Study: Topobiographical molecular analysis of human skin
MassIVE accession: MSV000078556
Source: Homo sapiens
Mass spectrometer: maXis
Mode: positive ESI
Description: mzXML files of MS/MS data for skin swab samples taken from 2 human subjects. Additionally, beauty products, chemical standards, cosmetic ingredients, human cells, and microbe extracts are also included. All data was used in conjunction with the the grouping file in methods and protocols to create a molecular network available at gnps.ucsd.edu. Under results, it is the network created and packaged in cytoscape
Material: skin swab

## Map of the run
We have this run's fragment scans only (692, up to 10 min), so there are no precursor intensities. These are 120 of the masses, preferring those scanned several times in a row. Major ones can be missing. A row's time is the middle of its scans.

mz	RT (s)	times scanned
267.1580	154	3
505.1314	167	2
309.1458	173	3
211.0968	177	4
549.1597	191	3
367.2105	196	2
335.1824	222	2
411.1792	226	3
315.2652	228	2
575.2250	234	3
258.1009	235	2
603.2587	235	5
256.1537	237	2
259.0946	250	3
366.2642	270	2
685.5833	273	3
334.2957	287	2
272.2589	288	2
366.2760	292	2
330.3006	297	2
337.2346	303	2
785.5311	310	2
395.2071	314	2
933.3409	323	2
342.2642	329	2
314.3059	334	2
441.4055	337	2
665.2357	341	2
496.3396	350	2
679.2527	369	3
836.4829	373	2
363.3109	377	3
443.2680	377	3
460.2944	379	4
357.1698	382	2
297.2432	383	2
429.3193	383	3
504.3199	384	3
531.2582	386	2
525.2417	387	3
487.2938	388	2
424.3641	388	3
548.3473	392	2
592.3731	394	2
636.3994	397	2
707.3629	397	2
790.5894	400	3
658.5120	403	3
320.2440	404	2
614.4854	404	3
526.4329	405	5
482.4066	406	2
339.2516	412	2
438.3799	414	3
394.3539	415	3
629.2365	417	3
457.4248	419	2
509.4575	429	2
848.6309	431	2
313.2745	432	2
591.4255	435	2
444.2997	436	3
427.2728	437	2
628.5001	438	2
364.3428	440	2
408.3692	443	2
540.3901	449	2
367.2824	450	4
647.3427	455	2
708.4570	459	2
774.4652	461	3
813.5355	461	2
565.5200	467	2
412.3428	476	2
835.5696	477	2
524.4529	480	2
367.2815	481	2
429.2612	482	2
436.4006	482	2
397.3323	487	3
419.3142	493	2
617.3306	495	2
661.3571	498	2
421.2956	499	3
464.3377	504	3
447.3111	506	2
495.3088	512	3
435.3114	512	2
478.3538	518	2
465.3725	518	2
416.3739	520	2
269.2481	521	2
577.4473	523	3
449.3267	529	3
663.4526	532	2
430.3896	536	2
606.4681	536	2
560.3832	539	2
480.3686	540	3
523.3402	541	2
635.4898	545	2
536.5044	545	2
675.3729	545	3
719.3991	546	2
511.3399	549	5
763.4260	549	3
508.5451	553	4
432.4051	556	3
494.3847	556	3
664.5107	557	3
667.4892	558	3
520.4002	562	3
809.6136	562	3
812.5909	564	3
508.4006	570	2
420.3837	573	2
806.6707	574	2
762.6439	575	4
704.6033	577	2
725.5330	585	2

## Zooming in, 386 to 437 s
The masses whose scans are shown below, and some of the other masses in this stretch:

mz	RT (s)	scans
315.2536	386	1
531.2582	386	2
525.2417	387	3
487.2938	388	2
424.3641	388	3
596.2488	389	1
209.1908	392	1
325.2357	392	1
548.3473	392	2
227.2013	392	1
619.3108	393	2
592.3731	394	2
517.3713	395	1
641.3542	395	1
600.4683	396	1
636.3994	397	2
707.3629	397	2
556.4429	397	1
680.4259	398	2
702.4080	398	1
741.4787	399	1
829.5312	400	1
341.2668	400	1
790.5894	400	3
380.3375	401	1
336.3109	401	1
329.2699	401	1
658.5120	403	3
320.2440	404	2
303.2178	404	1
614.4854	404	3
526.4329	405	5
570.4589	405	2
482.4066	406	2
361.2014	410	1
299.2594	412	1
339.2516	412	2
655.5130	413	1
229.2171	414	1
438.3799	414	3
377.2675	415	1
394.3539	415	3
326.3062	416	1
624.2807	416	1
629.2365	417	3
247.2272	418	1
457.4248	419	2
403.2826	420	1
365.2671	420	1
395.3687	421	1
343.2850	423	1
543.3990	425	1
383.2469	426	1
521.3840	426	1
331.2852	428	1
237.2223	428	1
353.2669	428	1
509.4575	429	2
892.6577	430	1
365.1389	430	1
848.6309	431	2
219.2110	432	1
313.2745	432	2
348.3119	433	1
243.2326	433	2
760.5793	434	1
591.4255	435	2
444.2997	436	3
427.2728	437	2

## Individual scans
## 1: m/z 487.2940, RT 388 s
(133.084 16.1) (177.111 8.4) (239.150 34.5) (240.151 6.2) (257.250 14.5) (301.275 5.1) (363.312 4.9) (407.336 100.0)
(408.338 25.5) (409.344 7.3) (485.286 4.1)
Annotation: Likely C12-alkyl-5-ethoxy-sulfate, CCCCCCCCCCCCOCCOCCOCCOCCOCCOS(=O)(=O)O or a close isomer (C22H46O9S, [M+H]+). Confidence 0.73. Class: Organic sulfuric acids and derivatives.
Annotated peaks: 133.084: C6H13O3+ | 177.111: C8H17O4+ | 239.150: C10H23O6+ | 301.275: C18H37O3+ | 363.312: C20H43O5+ | 407.336: C22H47O6+ (SO3 lost)

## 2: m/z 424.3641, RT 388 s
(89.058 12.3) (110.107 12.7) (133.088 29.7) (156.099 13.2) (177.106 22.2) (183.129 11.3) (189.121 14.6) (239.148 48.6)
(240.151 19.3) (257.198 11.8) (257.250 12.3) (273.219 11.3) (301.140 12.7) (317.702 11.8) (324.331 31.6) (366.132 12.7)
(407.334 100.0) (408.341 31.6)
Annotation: Best ion formula, uncertain: C22H50NO6+.

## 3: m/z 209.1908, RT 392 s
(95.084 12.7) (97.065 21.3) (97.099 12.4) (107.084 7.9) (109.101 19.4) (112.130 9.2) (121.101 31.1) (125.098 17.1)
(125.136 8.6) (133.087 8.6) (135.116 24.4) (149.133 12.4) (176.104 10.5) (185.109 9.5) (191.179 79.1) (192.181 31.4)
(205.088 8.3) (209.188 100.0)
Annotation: Ion formula C14H25O+; adduct and structure open. Confidence 0.98.
Annotated peaks: 95.084: C7H11+ | 97.065: C6H9O+ | 107.084: C8H11+ | 109.101: C8H13+ | 121.101: C9H13+ (C5H12O lost) | 135.116: C10H15+ (C4H10O lost) | 149.133: C11H17+ (C3H8O lost) | 191.179: C14H23+ (H2O lost) | 209.188: C14H25O+ precursor

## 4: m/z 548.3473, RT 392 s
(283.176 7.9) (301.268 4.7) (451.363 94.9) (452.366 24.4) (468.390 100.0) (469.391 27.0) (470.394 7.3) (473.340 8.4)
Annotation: Best ion formula, uncertain: C24H54NO10S+.

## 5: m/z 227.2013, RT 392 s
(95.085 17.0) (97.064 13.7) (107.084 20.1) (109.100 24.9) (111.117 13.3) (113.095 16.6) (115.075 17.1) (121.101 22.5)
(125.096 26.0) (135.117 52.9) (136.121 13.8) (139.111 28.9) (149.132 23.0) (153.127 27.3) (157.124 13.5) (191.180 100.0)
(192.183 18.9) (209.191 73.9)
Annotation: [M+H]+ of C14H26O2; a weak lead is delta-Tetradecalactone, CCCCCCCCCC1CCCC(=O)O1 or something close to it. Confidence 0.51.
Annotated peaks: 95.085: C7H11+ | 97.064: C6H9O+ | 107.084: C8H11+ | 109.100: C8H13+ | 111.117: C8H15+ | 113.095: C7H13O+ | 115.075: C6H11O2+ | 121.101: C9H13+ | 125.096: C8H13O+ | 139.111: C9H15O+ (C5H12O lost) | 149.132: C11H17+ | 153.127: C10H17O+ (C4H10O lost) | 191.180: C14H23+ (2 H2O lost) | 209.191: C14H25O+ (H2O lost)
Ranked candidates for C14H26O2 [M+H]+: delta-Tetradecalactone, CCCCCCCCCC1CCCC(=O)O1 (0.36) | gamma-Tetradecalactone, CCCCCCCCCCC1CCC(=O)O1 (0.07) | 8-heptyloxocan-2-one, CCCCCCCC1CCCCCC(=O)O1 (0.04) | not listed (0.53)

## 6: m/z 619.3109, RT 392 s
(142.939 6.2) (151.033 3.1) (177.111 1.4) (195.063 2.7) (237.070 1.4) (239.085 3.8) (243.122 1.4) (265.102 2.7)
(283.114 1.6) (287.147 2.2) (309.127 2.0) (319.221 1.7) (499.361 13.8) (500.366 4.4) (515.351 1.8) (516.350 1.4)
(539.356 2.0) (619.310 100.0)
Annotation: Best ion formula, uncertain: C34H43N4O7+. The call may need more than this one scan.

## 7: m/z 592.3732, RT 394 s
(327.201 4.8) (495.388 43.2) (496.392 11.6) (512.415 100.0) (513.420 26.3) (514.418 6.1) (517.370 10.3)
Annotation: Best ion formula, uncertain: C26H58NO11S+.

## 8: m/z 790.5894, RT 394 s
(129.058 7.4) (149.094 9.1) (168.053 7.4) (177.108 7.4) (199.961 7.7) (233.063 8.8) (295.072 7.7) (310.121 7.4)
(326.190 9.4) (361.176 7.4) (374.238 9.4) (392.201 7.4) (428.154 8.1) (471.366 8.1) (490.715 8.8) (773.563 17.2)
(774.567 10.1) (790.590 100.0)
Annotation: Best ion formula, uncertain: C39H84NO14+. This scan alone may not settle the call.

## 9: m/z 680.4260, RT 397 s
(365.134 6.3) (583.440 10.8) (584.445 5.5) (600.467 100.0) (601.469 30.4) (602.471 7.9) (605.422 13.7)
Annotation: Best ion formula, uncertain: C30H66NO13S+. This ion alone may not settle the call.

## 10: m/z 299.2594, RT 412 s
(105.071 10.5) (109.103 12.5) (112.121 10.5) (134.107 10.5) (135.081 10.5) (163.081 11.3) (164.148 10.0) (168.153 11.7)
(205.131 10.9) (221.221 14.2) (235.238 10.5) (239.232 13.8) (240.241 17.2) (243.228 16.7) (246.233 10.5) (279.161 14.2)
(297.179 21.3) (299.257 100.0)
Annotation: Best ion formula, uncertain: C18H35O3+. This scan alone may not settle the call.

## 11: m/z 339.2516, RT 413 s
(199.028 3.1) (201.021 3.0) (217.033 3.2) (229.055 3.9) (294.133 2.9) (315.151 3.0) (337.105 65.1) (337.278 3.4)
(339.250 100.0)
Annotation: Best ion formula, uncertain: C18H36NaO4+. This ion alone may not settle the call.

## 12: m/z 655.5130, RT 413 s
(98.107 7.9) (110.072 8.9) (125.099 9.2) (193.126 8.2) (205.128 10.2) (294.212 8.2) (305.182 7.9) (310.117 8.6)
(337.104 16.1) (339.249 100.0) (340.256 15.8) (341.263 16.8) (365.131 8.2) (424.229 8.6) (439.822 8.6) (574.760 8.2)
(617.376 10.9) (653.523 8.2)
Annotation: Best ion formula, uncertain: C36H72NaO8+. This scan alone may not settle the call. Confidence 0.79.

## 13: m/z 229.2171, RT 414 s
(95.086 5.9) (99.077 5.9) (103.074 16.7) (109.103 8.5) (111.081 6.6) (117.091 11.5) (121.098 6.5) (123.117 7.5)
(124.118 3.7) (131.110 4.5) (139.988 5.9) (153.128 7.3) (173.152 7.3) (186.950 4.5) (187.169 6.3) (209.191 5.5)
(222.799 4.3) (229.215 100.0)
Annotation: Best ion formula, uncertain: C14H29O2+.

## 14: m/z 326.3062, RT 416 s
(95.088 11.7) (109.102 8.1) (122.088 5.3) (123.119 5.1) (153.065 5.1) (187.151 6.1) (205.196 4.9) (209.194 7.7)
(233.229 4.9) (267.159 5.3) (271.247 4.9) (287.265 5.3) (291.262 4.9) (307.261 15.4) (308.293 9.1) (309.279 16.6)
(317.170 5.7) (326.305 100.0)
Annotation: Ion formula C20H40NO2+; adduct and structure open.

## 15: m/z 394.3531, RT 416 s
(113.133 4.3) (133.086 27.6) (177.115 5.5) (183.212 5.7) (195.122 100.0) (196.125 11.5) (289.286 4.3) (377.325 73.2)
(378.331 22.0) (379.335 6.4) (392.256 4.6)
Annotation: Ion C21H48NO5+, likely [M+NH4]+ of C21H44O5; structure open. Confidence 0.76.
Annotated peaks: 113.133: C8H17+ | 195.122: C8H19O5+ | 377.325: C21H45O5+ (NH3 lost)
Ranked candidates for C21H44O5 [M+NH4]+: 2-[2-[2-(2-tridecoxyethoxy)ethoxy]ethoxy]ethanol, CCCCCCCCCCCCCOCCOCCOCCOCCO (0.10) | not listed (0.90)

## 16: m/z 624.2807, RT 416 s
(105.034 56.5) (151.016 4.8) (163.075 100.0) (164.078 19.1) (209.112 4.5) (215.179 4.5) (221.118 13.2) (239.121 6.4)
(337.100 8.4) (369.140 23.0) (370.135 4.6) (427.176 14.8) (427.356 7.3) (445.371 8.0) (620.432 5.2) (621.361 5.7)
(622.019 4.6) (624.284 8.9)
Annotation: Ion formula C34H42NO10+; adduct and structure open. This scan alone may not settle the call. Confidence 0.93.
Annotated peaks: 105.034: C7H5O+ | 163.075: C10H11O2+ | 215.179: C16H23+ | 221.118: C13H17O3+ | 624.284: C34H42NO10+ precursor

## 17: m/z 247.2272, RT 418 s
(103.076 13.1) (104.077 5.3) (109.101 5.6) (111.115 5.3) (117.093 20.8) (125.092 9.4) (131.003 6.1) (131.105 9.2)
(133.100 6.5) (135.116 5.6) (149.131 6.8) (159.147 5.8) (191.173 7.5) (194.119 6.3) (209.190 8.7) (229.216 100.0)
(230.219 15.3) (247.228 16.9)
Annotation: Best ion formula, uncertain: C14H31O3+. This ion alone may not settle the call. Confidence 0.78.
Annotated peaks: 103.076: C5H11O2+ | 109.101: C8H13+ | 111.115: C8H15+ | 131.105: C7H15O2+ | 135.116: C10H15+ | 149.131: C11H17+ | 229.216: C14H29O2+ (H2O lost) | 247.228: C14H31O3+ precursor

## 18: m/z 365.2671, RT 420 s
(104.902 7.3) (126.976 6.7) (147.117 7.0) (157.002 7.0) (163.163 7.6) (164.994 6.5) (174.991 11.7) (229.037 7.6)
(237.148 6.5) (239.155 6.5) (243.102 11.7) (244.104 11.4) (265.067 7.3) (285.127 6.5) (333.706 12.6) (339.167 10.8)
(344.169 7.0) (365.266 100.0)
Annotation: Best ion formula, uncertain: C20H38NaO4+. This ion alone may not settle the call.

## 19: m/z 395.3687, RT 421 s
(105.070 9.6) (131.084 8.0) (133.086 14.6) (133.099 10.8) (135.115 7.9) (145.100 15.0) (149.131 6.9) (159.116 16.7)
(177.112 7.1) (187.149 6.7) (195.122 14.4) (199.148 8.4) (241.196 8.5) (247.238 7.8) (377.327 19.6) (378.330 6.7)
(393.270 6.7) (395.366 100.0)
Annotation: Best ion formula, uncertain: C29H47+. This scan alone may not settle the call. Confidence 0.76.
Annotated peaks: 105.070: C8H9+ | 131.084: C10H11+ | 133.099: C10H13+ | 135.115: C10H15+ | 145.100: C11H13+ | 149.131: C11H17+ | 159.116: C12H15+ | 187.149: C14H19+ | 199.148: C15H19+ | 241.196: C18H25+ | 247.238: C18H31+ | 395.366: C29H47+ precursor
Ranked candidates for C29H46 [M+H]+: CCC(C=CC(C)C1CCC2C3CC=C4C=CCCC4(C)C3CCC12C)C(C)C (0.07) | CCC(C=CC(C)C1CCC2C3CC=C4CC=CCC4(C)C3CCC12C)C(C)C (0.07) | C=CC(C=CC(C)C1CCC2C3CC=C4CCCCC4(C)C3CCC12C)C(C)C (0.05) | CC=C(CCC(C)C1CCC2C3CC=C4C=CCCC4(C)C3CCC12C)C(C)C (0.05) | not listed (0.76)

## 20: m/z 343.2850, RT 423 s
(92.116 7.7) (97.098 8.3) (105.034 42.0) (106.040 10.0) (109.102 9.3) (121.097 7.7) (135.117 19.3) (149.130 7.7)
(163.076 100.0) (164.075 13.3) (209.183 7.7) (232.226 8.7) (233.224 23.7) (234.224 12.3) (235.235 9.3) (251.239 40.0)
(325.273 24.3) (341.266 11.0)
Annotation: Best ion formula, uncertain: C20H39O4+.

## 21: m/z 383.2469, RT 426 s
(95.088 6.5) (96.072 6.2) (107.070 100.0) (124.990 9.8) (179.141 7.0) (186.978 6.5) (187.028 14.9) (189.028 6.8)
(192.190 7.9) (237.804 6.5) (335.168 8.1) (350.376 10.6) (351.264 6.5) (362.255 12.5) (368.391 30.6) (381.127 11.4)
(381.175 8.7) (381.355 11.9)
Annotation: [M+H]+ of C18H38O6S; a weak lead is 2-(2-tetradecoxyethoxy)ethyl hydrogen sulfate, CCCCCCCCCCCCCCOCCOCCOS(=O)(=O)O or something close to it. This scan alone may not settle the call. Confidence 0.57.
Annotated peaks: 107.070: C4H11O3+ | 124.990: C2H5O4S+ | 179.141: C12H19O+ | 187.028: C4H11O6S+

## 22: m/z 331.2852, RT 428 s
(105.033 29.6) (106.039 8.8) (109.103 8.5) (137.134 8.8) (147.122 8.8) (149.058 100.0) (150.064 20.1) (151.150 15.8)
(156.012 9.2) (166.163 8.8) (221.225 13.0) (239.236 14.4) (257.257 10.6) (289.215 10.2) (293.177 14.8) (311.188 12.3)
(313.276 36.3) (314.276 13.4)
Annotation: Best ion formula, uncertain: C19H39O4+. Much of the strong signal is not assigned to this ion.

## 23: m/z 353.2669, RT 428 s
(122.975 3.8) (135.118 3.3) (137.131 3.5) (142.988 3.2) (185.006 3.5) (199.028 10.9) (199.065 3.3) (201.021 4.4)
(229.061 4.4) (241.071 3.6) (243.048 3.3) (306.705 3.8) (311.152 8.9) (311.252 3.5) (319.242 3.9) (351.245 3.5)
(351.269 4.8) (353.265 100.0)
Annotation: Best ion formula, uncertain: C21H37O4+. This scan alone may not settle the call.

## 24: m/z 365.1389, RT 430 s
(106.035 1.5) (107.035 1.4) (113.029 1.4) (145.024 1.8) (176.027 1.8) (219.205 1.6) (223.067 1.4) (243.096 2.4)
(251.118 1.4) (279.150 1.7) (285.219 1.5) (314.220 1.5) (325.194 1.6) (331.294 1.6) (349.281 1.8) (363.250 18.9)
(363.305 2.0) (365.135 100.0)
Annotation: Best ion formula, uncertain: C20H22NaO5+. This ion alone may not settle the call.

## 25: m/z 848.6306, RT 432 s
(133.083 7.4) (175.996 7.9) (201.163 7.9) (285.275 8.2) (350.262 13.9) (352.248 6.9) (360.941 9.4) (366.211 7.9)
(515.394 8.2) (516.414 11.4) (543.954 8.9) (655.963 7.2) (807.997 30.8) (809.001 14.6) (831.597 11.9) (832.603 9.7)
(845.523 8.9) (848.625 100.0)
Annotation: Ion formula C42H90NO15+; adduct and structure open. This scan alone may not settle the call.

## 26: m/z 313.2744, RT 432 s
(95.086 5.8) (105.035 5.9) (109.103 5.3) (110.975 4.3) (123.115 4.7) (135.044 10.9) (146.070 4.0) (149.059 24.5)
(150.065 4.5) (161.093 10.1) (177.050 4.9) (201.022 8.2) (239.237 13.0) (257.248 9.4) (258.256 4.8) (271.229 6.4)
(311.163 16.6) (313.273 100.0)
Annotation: Best ion formula, uncertain: C19H37O3+. This ion alone may not settle the call.

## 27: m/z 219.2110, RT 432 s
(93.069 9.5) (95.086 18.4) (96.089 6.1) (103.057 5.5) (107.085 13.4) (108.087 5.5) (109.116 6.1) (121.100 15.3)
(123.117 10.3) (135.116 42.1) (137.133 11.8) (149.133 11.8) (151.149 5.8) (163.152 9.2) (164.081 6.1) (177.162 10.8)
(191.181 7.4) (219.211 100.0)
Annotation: Best ion formula, uncertain: C16H27+. Confidence 0.82.
Annotated peaks: 93.069: C7H9+ | 95.086: C7H11+ | 107.085: C8H11+ | 121.100: C9H13+ (C7H14 lost) | 123.117: C9H15+ (C7H12 lost) | 135.116: C10H15+ (C6H12 lost) | 137.133: C10H17+ (C6H10 lost) | 149.133: C11H17+ (C5H10 lost) | 177.162: C13H21+ (C3H6 lost) | 219.211: C16H27+ precursor
Ranked candidates for C16H28O [M+H-H2O]+: 3,7,11-trimethyltrideca-1,6,10-trien-3-ol, C=CC(C)(O)CCC=C(C)CCC=C(C)CC (0.32) | 3,7,12-trimethyltrideca-1,6,10-trien-3-ol, C=CC(C)(O)CCC=C(C)CCC=CC(C)C (0.05) | 1-(2-ethylcyclopropyl)undeca-2,4-dien-6-ol, CCCCCC(O)C=CC=CCC1CC1CC (0.04) | not listed (0.59)

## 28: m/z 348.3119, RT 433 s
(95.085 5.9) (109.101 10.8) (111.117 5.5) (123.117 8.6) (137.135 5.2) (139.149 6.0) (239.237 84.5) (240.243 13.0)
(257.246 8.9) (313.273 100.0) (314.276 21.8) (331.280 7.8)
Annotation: Tentatively the lipid MG 16:0 (C19H38O4, [M+NH4]+). Confidence 0.53.
Annotated peaks: 95.085: C7H11+ | 109.101: C8H13+ | 111.117: C8H15+ | 123.117: C9H15+ | 139.149: C10H19+ | 239.237: C16H31O+ | 257.246: C16H33O2+ (C3H9NO2 lost) | 313.273: C19H37O3+ (H2O + NH3 lost) | 331.280: C19H39O4+ (NH3 lost)

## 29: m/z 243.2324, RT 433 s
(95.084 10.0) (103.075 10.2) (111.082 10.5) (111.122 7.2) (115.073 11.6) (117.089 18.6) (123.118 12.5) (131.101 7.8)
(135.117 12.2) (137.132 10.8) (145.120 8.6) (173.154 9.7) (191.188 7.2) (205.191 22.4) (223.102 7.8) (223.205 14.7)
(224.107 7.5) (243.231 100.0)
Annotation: Best ion formula, uncertain: C15H31O2+.

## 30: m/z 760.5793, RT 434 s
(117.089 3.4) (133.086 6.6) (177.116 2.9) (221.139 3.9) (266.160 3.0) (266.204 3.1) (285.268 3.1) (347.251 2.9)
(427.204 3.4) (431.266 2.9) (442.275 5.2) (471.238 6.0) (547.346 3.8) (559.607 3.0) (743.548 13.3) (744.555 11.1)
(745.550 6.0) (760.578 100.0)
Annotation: Best ion formula, uncertain: C38H82NO13+. This scan alone may not settle the call.

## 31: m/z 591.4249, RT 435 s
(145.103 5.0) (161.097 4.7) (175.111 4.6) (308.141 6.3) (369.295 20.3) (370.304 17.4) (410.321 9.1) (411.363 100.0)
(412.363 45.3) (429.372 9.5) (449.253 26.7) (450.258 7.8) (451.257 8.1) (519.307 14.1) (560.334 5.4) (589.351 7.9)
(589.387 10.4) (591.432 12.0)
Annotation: Best ion formula, uncertain: C35H59O7+. Confidence 0.57.
Annotated peaks: 161.097: C11H13O+ | 175.111: C12H15O+ | 369.295: C22H41O4+ | 411.363: C29H47O+ | 429.372: C29H49O2+ | 449.253: C25H37O7+

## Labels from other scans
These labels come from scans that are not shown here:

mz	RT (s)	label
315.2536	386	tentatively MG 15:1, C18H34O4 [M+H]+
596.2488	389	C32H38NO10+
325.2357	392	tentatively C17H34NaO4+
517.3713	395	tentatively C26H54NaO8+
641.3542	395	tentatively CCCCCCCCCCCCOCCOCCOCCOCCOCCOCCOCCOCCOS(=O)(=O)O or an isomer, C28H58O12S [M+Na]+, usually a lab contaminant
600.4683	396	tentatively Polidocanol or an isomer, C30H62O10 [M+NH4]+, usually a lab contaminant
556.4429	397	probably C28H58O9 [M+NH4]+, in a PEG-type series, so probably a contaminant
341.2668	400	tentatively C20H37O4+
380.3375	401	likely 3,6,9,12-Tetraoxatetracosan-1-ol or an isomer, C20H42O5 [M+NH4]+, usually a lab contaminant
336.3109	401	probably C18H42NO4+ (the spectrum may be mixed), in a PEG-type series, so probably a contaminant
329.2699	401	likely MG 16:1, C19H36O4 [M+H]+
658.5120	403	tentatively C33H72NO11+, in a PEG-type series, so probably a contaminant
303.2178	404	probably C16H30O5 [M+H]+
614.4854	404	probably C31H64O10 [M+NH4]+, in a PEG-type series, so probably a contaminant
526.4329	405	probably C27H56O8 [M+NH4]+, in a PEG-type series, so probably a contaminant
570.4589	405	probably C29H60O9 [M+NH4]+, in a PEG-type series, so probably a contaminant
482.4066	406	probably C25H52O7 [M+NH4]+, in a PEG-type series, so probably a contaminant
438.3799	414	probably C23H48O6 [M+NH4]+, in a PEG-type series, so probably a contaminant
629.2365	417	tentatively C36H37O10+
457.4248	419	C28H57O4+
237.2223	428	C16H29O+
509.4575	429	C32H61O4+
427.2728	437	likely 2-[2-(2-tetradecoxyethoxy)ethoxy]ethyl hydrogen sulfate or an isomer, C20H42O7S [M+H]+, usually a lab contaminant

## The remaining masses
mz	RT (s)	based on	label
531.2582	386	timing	probably [M+2Na-H]+ of the molecule that gives 487.2938 (likely C12-alkyl-5-ethoxy-sulfate or an isomer), usually a lab contaminant
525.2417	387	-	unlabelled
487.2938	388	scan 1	likely C12-alkyl-5-ethoxy-sulfate or an isomer, C22H46O9S [M+H]+, usually a lab contaminant
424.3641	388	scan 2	tentatively C22H50NO6+, in a PEG-type series, so probably a contaminant
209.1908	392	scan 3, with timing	probably [M+H-H2O]+ of the molecule that gives 227.2013 (tentatively delta-Tetradecalactone or an isomer)
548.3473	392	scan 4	tentatively C24H54NO10S+, in a PEG-type series, so probably a contaminant
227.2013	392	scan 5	tentatively delta-Tetradecalactone or an isomer, C14H26O2 [M+H]+
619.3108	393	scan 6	tentatively C34H43N4O7+
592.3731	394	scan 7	tentatively C26H58NO11S+, in a PEG-type series, so probably a contaminant
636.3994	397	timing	probably [M+NH4]+ of the molecule that gives 641.3542 (C28H58O12S), usually a lab contaminant
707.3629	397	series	probably an ethoxylated polymer, in a series 44.026 Da apart in neutral mass
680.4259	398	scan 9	tentatively C30H66NO13S+, in a PEG-type series, so probably a contaminant
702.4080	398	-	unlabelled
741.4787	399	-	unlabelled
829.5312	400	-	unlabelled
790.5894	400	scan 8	tentatively C39H84NO14+
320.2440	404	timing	probably [M+NH4]+ of the molecule that gives 303.2178 (C16H30O5)
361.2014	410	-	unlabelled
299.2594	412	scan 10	tentatively C18H35O3+
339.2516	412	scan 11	tentatively C18H36NaO4+
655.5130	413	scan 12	tentatively C36H72NaO8+
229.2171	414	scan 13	tentatively C14H29O2+
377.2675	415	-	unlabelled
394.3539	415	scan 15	probably C21H44O5 [M+NH4]+, in a PEG-type series, so probably a contaminant
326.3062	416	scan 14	probably C20H40NO2+
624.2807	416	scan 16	probably C34H42NO10+
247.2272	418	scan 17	tentatively C14H31O3+
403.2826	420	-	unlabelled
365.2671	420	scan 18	tentatively C20H38NaO4+
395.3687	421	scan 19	tentatively C29H47+
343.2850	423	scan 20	tentatively C20H39O4+
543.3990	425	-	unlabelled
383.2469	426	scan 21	tentatively 2-(2-tetradecoxyethoxy)ethyl hydrogen sulfate or an isomer, C18H38O6S [M+H]+, usually a lab contaminant
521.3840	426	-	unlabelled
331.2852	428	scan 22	tentatively C19H39O4+ (the spectrum may be mixed)
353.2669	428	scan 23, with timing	tentatively C21H37O4+, though it may just be [M+Na]+ of the molecule that gives 348.3119 (tentatively MG 16:0)
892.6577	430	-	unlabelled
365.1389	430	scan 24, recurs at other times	tentatively C20H22NaO5+ (perhaps background, or a peak's tail)
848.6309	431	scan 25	probably C42H90NO15+
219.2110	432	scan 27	tentatively C16H27+
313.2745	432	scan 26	tentatively C19H37O3+
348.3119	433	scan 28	tentatively MG 16:0, C19H38O4 [M+NH4]+
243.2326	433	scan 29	tentatively C15H31O2+
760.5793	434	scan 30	tentatively C38H82NO13+
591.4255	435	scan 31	tentatively C35H59O7+
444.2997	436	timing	probably [M+NH4]+ of the molecule that gives 427.2728 (C20H42O7S), usually a lab contaminant

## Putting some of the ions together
- At 388 s, 2 masses probably come from one molecule, likely C12-alkyl-5-ethoxy-sulfate or an isomer (C22H46O9S), usually a lab contaminant: 487.2938 [M+H]+ and 531.2582 [M+2Na-H]+.
- At 392 s, 2 masses probably come from one molecule, tentatively delta-Tetradecalactone or an isomer (C14H26O2): 227.2013 [M+H]+ and 209.1908 [M+H-H2O]+.
- At 395 s, 2 masses probably come from one molecule, tentatively CCCCCCCCCCCCOCCOCCOCCOCCOCCOCCOCCOCCOS(=O)(=O)O or an isomer (C28H58O12S), usually a lab contaminant: 641.3542 [M+Na]+ and 636.3994 [M+NH4]+.
- At 404 s, 2 masses probably come from one molecule, C16H30O5: 303.2178 [M+H]+ and 320.2440 [M+NH4]+.
- At 437 s, 2 masses probably come from one molecule, likely 2-[2-(2-tetradecoxyethoxy)ethoxy]ethyl hydrogen sulfate or an isomer (C20H42O7S), usually a lab contaminant: 427.2728 [M+H]+ and 444.2997 [M+NH4]+.